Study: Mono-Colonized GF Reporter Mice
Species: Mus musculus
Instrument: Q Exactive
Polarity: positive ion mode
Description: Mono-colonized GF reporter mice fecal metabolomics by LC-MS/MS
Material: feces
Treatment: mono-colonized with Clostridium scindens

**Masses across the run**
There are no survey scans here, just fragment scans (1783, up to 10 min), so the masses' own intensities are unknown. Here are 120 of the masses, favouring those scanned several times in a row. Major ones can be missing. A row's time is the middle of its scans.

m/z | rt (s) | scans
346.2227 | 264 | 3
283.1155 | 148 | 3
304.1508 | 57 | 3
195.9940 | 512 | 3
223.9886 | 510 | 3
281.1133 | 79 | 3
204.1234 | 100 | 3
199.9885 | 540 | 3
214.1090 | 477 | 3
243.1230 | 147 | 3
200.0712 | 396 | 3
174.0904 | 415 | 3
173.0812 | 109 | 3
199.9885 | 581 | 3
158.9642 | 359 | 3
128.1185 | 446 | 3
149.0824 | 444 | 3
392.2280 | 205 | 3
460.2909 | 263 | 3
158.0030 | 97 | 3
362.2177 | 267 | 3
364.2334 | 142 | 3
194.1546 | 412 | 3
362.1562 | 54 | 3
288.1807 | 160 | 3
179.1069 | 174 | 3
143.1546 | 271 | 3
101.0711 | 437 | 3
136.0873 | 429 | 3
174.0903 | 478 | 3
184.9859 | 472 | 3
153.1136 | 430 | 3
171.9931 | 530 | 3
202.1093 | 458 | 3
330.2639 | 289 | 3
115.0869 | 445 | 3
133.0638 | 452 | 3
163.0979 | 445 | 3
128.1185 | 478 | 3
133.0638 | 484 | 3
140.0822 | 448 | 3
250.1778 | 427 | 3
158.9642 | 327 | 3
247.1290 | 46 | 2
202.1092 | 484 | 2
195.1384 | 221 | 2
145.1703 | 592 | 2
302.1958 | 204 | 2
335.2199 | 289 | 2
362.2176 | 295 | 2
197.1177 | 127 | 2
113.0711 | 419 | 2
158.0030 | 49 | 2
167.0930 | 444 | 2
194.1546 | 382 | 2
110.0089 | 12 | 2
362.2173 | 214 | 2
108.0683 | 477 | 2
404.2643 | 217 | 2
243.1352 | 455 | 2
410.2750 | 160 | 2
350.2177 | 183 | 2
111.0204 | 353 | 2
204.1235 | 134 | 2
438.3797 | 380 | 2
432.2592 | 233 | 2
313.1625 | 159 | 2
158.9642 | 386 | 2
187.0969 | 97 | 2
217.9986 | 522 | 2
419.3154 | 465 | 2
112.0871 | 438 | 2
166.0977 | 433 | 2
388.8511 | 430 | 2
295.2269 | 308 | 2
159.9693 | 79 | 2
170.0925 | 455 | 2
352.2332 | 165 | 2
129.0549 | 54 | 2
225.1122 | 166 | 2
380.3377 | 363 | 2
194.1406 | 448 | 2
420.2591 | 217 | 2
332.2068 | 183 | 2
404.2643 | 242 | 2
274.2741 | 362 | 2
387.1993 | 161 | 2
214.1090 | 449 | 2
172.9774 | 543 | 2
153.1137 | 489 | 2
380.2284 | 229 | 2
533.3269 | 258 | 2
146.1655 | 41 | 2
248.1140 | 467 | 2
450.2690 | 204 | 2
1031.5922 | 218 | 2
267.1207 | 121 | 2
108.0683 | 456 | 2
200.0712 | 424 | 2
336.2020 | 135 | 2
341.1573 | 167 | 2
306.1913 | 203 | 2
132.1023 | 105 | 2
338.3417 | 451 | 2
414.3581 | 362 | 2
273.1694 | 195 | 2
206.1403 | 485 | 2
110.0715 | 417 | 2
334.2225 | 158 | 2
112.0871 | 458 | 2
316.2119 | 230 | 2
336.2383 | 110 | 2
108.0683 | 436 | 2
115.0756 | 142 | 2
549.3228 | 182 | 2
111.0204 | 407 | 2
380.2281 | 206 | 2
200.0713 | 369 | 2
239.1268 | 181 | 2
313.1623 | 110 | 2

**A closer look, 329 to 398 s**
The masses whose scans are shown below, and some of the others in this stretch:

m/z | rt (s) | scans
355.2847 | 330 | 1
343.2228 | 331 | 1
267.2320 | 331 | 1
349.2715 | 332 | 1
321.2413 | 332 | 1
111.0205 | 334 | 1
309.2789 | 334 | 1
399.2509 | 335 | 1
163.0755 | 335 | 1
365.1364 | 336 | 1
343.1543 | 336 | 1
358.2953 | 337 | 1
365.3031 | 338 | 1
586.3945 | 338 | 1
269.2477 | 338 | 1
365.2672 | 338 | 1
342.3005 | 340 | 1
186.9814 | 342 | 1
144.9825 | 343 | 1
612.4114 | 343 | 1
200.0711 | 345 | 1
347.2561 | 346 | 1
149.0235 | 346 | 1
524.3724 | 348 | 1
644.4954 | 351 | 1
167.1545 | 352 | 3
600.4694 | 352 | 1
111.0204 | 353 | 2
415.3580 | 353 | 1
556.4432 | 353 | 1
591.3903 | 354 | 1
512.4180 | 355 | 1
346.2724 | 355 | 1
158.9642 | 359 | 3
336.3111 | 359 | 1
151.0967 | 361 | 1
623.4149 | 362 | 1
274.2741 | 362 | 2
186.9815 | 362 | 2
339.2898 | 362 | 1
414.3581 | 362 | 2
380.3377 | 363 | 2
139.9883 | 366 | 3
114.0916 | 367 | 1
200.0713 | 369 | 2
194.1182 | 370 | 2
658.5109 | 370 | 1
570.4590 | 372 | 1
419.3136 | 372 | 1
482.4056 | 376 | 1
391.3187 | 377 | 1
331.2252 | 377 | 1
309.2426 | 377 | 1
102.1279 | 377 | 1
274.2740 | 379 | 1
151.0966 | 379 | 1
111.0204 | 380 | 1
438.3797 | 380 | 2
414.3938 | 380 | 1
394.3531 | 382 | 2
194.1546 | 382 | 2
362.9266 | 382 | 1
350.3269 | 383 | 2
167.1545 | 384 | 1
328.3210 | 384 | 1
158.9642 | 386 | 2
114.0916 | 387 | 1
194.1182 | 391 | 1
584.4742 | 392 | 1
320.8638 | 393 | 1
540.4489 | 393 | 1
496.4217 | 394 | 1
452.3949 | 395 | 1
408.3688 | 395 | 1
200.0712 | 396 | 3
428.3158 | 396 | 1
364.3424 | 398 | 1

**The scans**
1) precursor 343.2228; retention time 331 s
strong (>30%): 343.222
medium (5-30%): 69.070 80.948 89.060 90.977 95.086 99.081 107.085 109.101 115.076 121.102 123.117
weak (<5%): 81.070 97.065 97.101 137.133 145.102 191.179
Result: Small ions: 145.102 C11H13+, 137.133 C10H17+, 123.117 C9H15+, 115.076 C6H11O2+, 109.101 C8H13+, 107.085 C8H11+, 99.081 C6H11O+, 97.101 C7H13+, 97.065 C6H9O+, 95.086 C7H11+, 89.060 C4H9O2+, 81.070 C6H9+, 69.070 C5H9+. Possible markers: 89.060 (polyethylene glycol unit). No confident formula. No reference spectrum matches.

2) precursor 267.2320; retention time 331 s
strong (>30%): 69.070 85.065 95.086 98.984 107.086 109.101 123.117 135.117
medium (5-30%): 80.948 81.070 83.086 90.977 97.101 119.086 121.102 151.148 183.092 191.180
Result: Likely formula C17H30O2 ([M+H]+, ion C17H31O2+). (p = 0.78).
Annotated peaks:
  191.180 = C14H23+ (C3H8O2 lost)
  151.148 = C11H19+
  135.117 = C10H15+
  123.117 = C9H15+
  119.086 = C9H11+
  109.101 = C8H13+
  107.086 = C8H11+
  97.101 = C7H13+
  95.086 = C7H11+
  85.065 = C5H9O+
  83.086 = C6H11+
  81.070 = C6H9+
  69.070 = C5H9+

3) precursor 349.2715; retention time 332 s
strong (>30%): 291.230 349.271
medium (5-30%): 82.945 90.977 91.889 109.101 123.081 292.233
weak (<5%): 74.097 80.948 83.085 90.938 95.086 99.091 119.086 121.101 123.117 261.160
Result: Small ions: 109.101 C8H13+. No confident formula. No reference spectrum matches.

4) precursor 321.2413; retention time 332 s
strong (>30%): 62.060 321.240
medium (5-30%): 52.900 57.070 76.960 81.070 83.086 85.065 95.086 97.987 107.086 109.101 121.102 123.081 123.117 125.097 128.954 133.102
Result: Small ions: 133.102 C10H13+, 125.097 C8H13O+, 123.117 C9H15+, 109.101 C8H13+, 107.086 C8H11+, 95.086 C7H11+, 85.065 C5H9O+, 83.086 C6H11+, 81.070 C6H9+, 62.060 C2H8NO+, 57.070 C4H9+. No confident formula. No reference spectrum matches.

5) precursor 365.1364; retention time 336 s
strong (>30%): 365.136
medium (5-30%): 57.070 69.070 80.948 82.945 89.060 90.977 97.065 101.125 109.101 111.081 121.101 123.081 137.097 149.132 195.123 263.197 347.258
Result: Tentative composition C20H22NaO5+. This scan alone may not settle the call.

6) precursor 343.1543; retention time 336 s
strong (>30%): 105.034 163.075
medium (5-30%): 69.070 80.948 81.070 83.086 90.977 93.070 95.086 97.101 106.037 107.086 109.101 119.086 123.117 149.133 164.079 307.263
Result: [M+H]+ of C20H22O5; probably Di(propylene glycol) dibenzoate, CC(COCC(C)OC(=O)c1ccccc1)OC(=O)c1ccccc1 or a near isomer. (p = 0.75). Likely class: Benzene and substituted derivatives.
Candidates for C20H22O5 [M+H]+, with the chance of each:
  0.43 Di(propylene glycol) dibenzoate, CC(COCC(C)OC(=O)c1ccccc1)OC(=O)c1ccccc1
  0.11 3-(3-benzoyloxypropoxy)propyl benzoate, O=C(OCCCOCCCOC(=O)c1ccccc1)c1ccccc1
  0.06 2-(2-benzoyloxypropoxy)propyl benzoate, CC(COC(=O)c1ccccc1)OCC(C)OC(=O)c1ccccc1
  0.40 something else
Annotated peaks:
  163.075 = C10H11O2+
  149.133 = C11H17+
  123.117 = C9H15+
  119.086 = C9H11+
  109.101 = C8H13+
  107.086 = C8H11+
  105.034 = C7H5O+
  97.101 = C7H13+
  95.086 = C7H11+
  93.070 = C7H9+
  83.086 = C6H11+
  81.070 = C6H9+
  69.070 = C5H9+

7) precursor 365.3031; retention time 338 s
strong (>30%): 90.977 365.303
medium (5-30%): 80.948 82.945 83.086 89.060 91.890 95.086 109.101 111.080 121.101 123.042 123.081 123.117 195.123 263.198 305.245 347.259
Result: Tentative composition C21H42NaO3+. This scan alone may not settle the call. (p = 0.74).
Annotated peaks:
  365.303 = C21H42NaO3+ precursor
  305.245 = C18H34NaO2+ (C3H8O lost)
  263.198 = C15H28NaO2+
  123.117 = C9H15+
  123.042 = C5H8NaO2+
  111.080 = C7H11O+
  109.101 = C8H13+
  95.086 = C7H11+
  83.086 = C6H11+

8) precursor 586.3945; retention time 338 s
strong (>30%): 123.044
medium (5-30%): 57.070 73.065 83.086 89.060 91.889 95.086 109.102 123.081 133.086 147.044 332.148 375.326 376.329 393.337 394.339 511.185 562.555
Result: Likely formula C31H52O9 ([M+NH4]+, ion C31H56NO9+). (p = 0.90).
Annotated peaks:
  393.337 = C25H45O3+
  375.326 = C25H43O2+
  147.044 = C9H7O2+
  123.044 = C7H7O2+
  109.102 = C8H13+
  95.086 = C7H11+
  83.086 = C6H11+
  73.065 = C4H9O+
  57.070 = C4H9+

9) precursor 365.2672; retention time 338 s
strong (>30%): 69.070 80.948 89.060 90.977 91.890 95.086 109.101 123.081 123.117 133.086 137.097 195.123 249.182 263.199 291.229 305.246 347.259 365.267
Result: Likely formula C20H38O4 ([M+Na]+, ion C20H38NaO4+). This scan alone may not settle the call. (p = 0.81).
Annotated peaks:
  365.267 = C20H38NaO4+ precursor
  305.246 = C18H34NaO2+ (C2H4O2 lost)
  291.229 = C17H32NaO2+ (C3H6O2 lost)
  263.199 = C15H28NaO2+
  249.182 = C14H26NaO2+
  137.097 = C9H13O+
  123.117 = C9H15+
  109.101 = C8H13+
  95.086 = C7H11+
  69.070 = C5H9+

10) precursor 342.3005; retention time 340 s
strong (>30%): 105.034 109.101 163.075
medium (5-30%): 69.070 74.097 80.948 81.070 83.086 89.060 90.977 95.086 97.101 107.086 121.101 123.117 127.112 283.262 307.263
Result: Likely formula C20H36O3 ([M+NH4]+, ion C20H40NO3+). (p = 0.85).
Annotated peaks:
  307.263 = C20H35O2+ (H2O + NH3 lost)
  283.262 = C18H35O2+ (C2H5NO lost)
  127.112 = C8H15O+
  123.117 = C9H15+
  109.101 = C8H13+
  107.086 = C8H11+
  105.034 = C7H5O+
  97.101 = C7H13+
  95.086 = C7H11+
  83.086 = C6H11+
  81.070 = C6H9+
  69.070 = C5H9+

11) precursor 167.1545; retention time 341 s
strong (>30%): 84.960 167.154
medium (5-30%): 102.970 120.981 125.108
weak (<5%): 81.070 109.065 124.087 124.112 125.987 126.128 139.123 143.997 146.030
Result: Tentative composition C10H19N2+. The call may need more than this one scan. Some main peaks are unassigned, so the spectrum may be mixed.

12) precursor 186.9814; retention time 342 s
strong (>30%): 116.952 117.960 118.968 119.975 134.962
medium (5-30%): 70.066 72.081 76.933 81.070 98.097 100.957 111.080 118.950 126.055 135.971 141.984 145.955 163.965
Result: Likely inorganic or metal-containing ion. (p = 0.80)

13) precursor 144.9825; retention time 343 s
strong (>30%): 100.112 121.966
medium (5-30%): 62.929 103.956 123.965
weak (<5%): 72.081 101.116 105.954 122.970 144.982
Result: Likely inorganic or metal-containing ion. (p = 0.80)

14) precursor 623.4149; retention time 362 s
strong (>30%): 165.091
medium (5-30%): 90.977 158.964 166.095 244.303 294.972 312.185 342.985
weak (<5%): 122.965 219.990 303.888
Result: Tentative composition C35H59O9+. (p = 0.61).
Annotated peaks:
  165.091 = C10H13O2+

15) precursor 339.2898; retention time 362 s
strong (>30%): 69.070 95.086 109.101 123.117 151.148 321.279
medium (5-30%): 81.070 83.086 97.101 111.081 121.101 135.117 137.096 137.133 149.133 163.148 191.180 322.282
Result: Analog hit: FA 18:2;O | [M+H]+ | delta +42.0470 | +C3H6. That gives C21H38O3 ([M+H]+). The scaffold is a hypothesis.
Annotated peaks:
  321.279 = C21H37O2+ (H2O lost)
  191.180 = C14H23+
  163.148 = C12H19+
  151.148 = C11H19+
  149.133 = C11H17+
  137.133 = C10H17+
  135.117 = C10H15+
  123.117 = C9H15+
  111.081 = C7H11O+
  109.101 = C8H13+
  97.101 = C7H13+
  95.086 = C7H11+
  83.086 = C6H11+
  81.070 = C6H9+
  69.070 = C5H9+

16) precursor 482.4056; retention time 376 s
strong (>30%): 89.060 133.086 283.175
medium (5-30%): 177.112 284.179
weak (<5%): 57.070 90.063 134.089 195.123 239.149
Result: Likely formula C25H52O7 ([M+NH4]+, ion C25H56NO7+). (p = 0.88).
Candidates for C25H52O7 [M+NH4]+, with the chance of each:
  0.27 CCCCCCCCCCCCCOCCOCCOCCOCCOCCOCCO
  0.08 CCCCCCCCCCCC(C)OCCOCCOCCOCCOCCOCCO (in silico)
  0.65 something else
Annotated peaks:
  283.175 = C12H27O7+

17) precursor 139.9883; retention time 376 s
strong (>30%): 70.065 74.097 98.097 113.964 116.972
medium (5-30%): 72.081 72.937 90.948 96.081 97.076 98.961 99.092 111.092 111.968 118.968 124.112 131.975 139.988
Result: Likely inorganic or metal-containing ion. This scan alone may not settle the call. (p = 0.78)

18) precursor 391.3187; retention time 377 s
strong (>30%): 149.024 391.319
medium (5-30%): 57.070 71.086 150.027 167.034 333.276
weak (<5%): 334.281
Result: Small ions: 71.086 C5H11+, 57.070 C4H9+. Candidate ion formulas, none certain: C23H44NaO3+, score 0.13. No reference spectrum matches.

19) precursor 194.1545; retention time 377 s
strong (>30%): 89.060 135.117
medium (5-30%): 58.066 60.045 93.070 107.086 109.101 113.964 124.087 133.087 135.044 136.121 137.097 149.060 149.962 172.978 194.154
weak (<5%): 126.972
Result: Likely formula C12H19NO ([M+H]+, ion C12H20NO+). This scan alone may not settle the call. (p = 0.79).
Annotated peaks:
  194.154 = C12H20NO+ precursor
  137.097 = C9H13O+ (C3H7N lost)
  135.117 = C10H15+ (C2H5NO lost)
  109.101 = C8H13+ (C4H7NO lost)
  107.086 = C8H11+ (C4H9NO lost)
  93.070 = C7H9+
  60.045 = C2H6NO+
  58.066 = C3H8N+

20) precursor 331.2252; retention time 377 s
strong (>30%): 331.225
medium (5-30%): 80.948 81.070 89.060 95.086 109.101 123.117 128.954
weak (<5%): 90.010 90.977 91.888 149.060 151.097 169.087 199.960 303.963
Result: A weak lead: FA 18:3;O methyl ester, C19H32O3, [M+Na]+. This ion alone may not settle the call. (p = 0.64).
Annotated peaks:
  331.225 = C19H32NaO3+ precursor
  169.087 = C9H13O3+
  149.060 = C9H9O2+
  123.117 = C9H15+
  109.101 = C8H13+
  95.086 = C7H11+
  81.070 = C6H9+

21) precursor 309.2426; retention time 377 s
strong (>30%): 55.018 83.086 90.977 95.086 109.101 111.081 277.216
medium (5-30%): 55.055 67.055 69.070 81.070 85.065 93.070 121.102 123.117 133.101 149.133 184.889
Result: Elutes with scan 20, and the two masses fit one molecule, C19H32O3, as [M+Na]+ there and [M+H]+ here. So this ion is probably C19H33O3+.
Candidates for C19H32O3 [M+H]+, with the chance of each:
  0.10 CCCCCCC1C=CC(=O)C1CCCCCCC(=O)OC
  0.90 something else
Annotated peaks:
  277.216 = C18H29O2+ (CH4O lost)
  149.133 = C11H17+
  133.101 = C10H13+
  123.117 = C9H15+
  111.081 = C7H11O+
  109.101 = C8H13+
  95.086 = C7H11+
  93.070 = C7H9+
  85.065 = C5H9O+
  83.086 = C6H11+
  81.070 = C6H9+
  69.070 = C5H9+
  67.055 = C5H7+
  55.055 = C4H7+
  55.018 = C3H3O+

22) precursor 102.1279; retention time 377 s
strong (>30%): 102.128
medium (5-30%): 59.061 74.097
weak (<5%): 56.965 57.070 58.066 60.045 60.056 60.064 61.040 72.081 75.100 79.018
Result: Likely Triethylamine, CCN(CC)CC (C6H15N, [M+H]+). (p = 0.80).
Candidates for C6H15N [M+H]+, with the chance of each:
  0.80 Triethylamine, CCN(CC)CC
  0.20 something else
Annotated peaks:
  102.128 = C6H16N+ precursor
  74.097 = C4H12N+ (C2H4 lost)
  72.081 = C4H10N+ (C2H6 lost)
  58.066 = C3H8N+ (C3H8 lost)
  57.070 = C4H9+ (C2H7N lost)

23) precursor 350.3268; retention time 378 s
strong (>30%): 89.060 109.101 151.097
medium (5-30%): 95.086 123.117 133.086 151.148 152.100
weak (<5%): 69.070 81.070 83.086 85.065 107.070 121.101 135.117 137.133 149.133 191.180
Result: [M+NH4]+ of C19H40O4; a weak lead is 2-[2-(2-tridecoxyethoxy)ethoxy]ethanol, CCCCCCCCCCCCCOCCOCCOCCO or something close to it. (p = 0.51).
Candidates for C19H40O4 [M+NH4]+, with the chance of each:
  0.38 2-[2-(2-tridecoxyethoxy)ethoxy]ethanol, CCCCCCCCCCCCCOCCOCCOCCO
  0.05 2-[2-(2-tridecan-2-yloxyethoxy)ethoxy]ethanol, CCCCCCCCCCCC(C)OCCOCCOCCO
  0.04 2-[2-[2-(11-methyldodecoxy)ethoxy]ethoxy]ethanol, CC(C)CCCCCCCCCCOCCOCCOCCO
  0.53 something else
Annotated peaks:
  151.148 = C11H19+
  151.097 = C6H15O4+
  137.133 = C10H17+
  123.117 = C9H15+
  109.101 = C8H13+
  107.070 = C4H11O3+
  95.086 = C7H11+
  83.086 = C6H11+
  81.070 = C6H9+

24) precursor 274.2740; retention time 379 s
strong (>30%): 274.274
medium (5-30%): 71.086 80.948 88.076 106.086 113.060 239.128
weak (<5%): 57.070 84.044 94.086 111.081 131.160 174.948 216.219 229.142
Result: Tentative composition C16H36NO2+.

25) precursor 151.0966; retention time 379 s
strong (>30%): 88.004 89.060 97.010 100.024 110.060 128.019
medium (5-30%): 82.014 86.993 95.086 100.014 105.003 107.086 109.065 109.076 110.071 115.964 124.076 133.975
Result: Ion formula C6H15O4+; adduct and structure open. Some main peaks are unassigned, so the spectrum may be mixed.

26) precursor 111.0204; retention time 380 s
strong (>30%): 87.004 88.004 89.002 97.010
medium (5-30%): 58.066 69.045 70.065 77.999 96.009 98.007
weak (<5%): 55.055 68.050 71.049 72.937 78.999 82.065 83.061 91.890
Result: No confident formula. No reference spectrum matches.

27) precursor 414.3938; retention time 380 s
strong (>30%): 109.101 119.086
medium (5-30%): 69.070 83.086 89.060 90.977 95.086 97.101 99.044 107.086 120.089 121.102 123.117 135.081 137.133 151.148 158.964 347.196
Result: Candidate ion formulas, none certain: C25H52NO3+, score 0.60. Top candidate: [M+H]+ of C25H51NO3. Assuming C25H52NO3+: fragments: 151.148 C11H19+, 137.133 C10H17+, 135.081 C9H11O+, 123.117 C9H15+, 119.086 C9H11+, 109.101 C8H13+, 107.086 C8H11+, 99.044 C5H7O2+, 97.101 C7H13+, 95.086 C7H11+, 83.086 C6H11+, 69.070 C5H9+. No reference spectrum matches.

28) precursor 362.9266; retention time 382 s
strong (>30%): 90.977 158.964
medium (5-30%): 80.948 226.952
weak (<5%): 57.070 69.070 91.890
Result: Likely salt cluster ion. (p = 0.80)

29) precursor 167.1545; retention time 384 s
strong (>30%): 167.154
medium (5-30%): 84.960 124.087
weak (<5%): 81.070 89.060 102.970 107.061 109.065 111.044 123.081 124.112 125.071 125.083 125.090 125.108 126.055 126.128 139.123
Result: Tentative composition C10H19N2+. The call may need more than this one scan.

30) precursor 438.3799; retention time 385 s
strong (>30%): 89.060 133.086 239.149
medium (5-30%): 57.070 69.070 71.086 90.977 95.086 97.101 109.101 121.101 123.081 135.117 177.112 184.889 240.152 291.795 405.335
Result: Likely formula C23H48O6 ([M+NH4]+, ion C23H52NO6+). (p = 0.80). Likely class: Organooxygen compounds. This scan alone may not settle the call.
Candidates for C23H48O6 [M+NH4]+, with the chance of each:
  0.15 2-[2-[2-[2-(2-tridecoxyethoxy)ethoxy]ethoxy]ethoxy]ethanol, CCCCCCCCCCCCCOCCOCCOCCOCCOCCO
  0.04 CCCCCCCCCCCC(C)OCCOCCOCCOCCOCCO (in silico)
  0.81 something else
Annotated peaks:
  239.149 = C10H23O6+
  135.117 = C10H15+
  109.101 = C8H13+
  97.101 = C7H13+
  95.086 = C7H11+
  71.086 = C5H11+
  69.070 = C5H9+
  57.070 = C4H9+

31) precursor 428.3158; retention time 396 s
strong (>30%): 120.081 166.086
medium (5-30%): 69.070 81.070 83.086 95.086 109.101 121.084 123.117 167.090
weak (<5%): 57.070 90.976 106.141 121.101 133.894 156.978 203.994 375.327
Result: Likely formula C27H41NO3 ([M+H]+, ion C27H42NO3+). (p = 0.93).
Annotated peaks:
  166.086 = C9H12NO2+
  123.117 = C9H15+
  120.081 = C8H10N+
  109.101 = C8H13+
  95.086 = C7H11+
  83.086 = C6H11+
  81.070 = C6H9+
  69.070 = C5H9+

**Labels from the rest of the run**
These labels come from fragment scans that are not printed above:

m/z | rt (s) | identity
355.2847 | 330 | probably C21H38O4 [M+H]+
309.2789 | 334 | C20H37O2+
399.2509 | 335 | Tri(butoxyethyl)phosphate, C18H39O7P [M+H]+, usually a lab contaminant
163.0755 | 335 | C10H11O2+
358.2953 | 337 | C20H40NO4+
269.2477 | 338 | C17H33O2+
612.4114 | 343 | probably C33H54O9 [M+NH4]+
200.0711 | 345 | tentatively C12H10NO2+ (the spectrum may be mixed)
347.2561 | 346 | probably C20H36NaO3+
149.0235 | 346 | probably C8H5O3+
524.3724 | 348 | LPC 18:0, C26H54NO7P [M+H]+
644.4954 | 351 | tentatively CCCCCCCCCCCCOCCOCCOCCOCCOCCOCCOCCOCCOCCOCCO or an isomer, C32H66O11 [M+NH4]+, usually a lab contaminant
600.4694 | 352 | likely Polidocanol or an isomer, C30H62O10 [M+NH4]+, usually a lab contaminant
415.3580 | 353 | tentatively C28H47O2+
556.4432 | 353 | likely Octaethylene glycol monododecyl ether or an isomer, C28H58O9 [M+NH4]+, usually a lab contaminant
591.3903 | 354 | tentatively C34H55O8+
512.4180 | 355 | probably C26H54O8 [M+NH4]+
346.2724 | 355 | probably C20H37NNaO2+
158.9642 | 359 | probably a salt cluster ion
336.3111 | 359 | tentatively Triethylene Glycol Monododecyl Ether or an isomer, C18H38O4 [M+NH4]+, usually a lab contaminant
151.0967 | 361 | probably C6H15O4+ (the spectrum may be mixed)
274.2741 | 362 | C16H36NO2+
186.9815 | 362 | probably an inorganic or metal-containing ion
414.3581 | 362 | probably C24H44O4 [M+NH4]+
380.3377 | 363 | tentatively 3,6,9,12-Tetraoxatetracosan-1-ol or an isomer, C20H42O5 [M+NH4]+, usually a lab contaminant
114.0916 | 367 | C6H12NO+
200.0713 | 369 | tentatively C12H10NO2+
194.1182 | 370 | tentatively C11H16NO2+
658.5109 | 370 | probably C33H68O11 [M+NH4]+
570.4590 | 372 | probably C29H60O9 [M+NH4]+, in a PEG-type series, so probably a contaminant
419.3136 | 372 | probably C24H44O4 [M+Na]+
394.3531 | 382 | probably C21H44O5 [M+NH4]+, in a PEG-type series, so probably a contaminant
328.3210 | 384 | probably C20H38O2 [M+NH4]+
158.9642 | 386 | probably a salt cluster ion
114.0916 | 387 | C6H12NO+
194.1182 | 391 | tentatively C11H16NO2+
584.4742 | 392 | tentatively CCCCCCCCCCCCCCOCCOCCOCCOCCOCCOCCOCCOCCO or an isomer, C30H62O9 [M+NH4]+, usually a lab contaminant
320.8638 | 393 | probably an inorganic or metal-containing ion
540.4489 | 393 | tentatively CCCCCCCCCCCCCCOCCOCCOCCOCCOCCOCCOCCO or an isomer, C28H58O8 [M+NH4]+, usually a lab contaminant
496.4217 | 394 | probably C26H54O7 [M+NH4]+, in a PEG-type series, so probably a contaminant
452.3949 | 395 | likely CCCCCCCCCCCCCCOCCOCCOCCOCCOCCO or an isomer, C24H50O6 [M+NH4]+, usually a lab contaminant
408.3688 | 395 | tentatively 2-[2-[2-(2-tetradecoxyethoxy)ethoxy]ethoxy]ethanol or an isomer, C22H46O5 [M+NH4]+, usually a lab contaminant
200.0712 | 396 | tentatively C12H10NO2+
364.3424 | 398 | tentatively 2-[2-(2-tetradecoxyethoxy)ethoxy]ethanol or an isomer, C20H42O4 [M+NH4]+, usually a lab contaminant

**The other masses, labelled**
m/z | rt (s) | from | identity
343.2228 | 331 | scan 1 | unknown
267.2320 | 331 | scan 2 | probably C17H30O2 [M+H]+
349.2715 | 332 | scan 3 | unknown
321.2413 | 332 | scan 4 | unknown
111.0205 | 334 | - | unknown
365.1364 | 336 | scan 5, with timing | probably [M+Na]+ of the molecule that gives 343.1543 (likely Di(propylene glycol) dibenzoate or an isomer), usually a lab contaminant
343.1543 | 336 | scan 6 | likely Di(propylene glycol) dibenzoate or an isomer, C20H22O5 [M+H]+, usually a lab contaminant
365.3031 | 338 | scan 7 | tentatively C21H42NaO3+
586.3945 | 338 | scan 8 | probably C31H52O9 [M+NH4]+
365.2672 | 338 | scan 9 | probably C20H38O4 [M+Na]+
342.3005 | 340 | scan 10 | probably C20H36O3 [M+NH4]+
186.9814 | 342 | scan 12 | probably an inorganic or metal-containing ion
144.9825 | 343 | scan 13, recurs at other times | probably an inorganic or metal-containing ion (perhaps background, or a peak's tail)
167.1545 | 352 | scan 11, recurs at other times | tentatively C10H19N2+ (the spectrum may be mixed) (perhaps background, or a peak's tail)
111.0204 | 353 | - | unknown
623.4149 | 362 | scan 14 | tentatively C35H59O9+
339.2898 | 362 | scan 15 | probably C21H38O3 [M+H]+
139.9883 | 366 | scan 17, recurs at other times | probably an inorganic or metal-containing ion (perhaps background, or a peak's tail)
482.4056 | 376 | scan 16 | probably C25H52O7 [M+NH4]+, in a PEG-type series, so probably a contaminant
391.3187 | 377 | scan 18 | unknown
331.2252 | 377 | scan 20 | tentatively FA 18:3;O methyl ester, C19H32O3 [M+Na]+
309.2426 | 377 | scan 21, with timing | probably [M+H]+ of the molecule that gives 331.2252 (tentatively FA 18:3;O methyl ester)
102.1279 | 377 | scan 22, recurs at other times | likely Triethylamine, C6H15N [M+H]+, usually a lab contaminant (perhaps background, or a peak's tail)
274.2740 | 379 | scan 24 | tentatively C16H36NO2+
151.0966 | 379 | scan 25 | probably C6H15O4+ (the spectrum may be mixed)
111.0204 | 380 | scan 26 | unknown
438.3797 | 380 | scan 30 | probably C23H48O6 [M+NH4]+, in a PEG-type series, so probably a contaminant
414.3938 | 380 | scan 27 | unknown
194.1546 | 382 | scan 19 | probably C12H19NO [M+H]+
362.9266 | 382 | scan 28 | probably a salt cluster ion
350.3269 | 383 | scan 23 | tentatively 2-[2-(2-tridecoxyethoxy)ethoxy]ethanol or an isomer, C19H40O4 [M+NH4]+, usually a lab contaminant
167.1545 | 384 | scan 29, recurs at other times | tentatively C10H19N2+ (perhaps background, or a peak's tail)
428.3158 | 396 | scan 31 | probably C27H41NO3 [M+H]+

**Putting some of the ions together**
- At 336 s, 2 masses probably come from one molecule, likely Di(propylene glycol) dibenzoate or an isomer (C20H22O5), usually a lab contaminant: 343.1543 [M+H]+ and 365.1364 [M+Na]+.
- At 377 s, 2 masses probably come from one molecule, tentatively FA 18:3;O methyl ester (C19H32O3): 331.2252 [M+Na]+ and 309.2426 [M+H]+.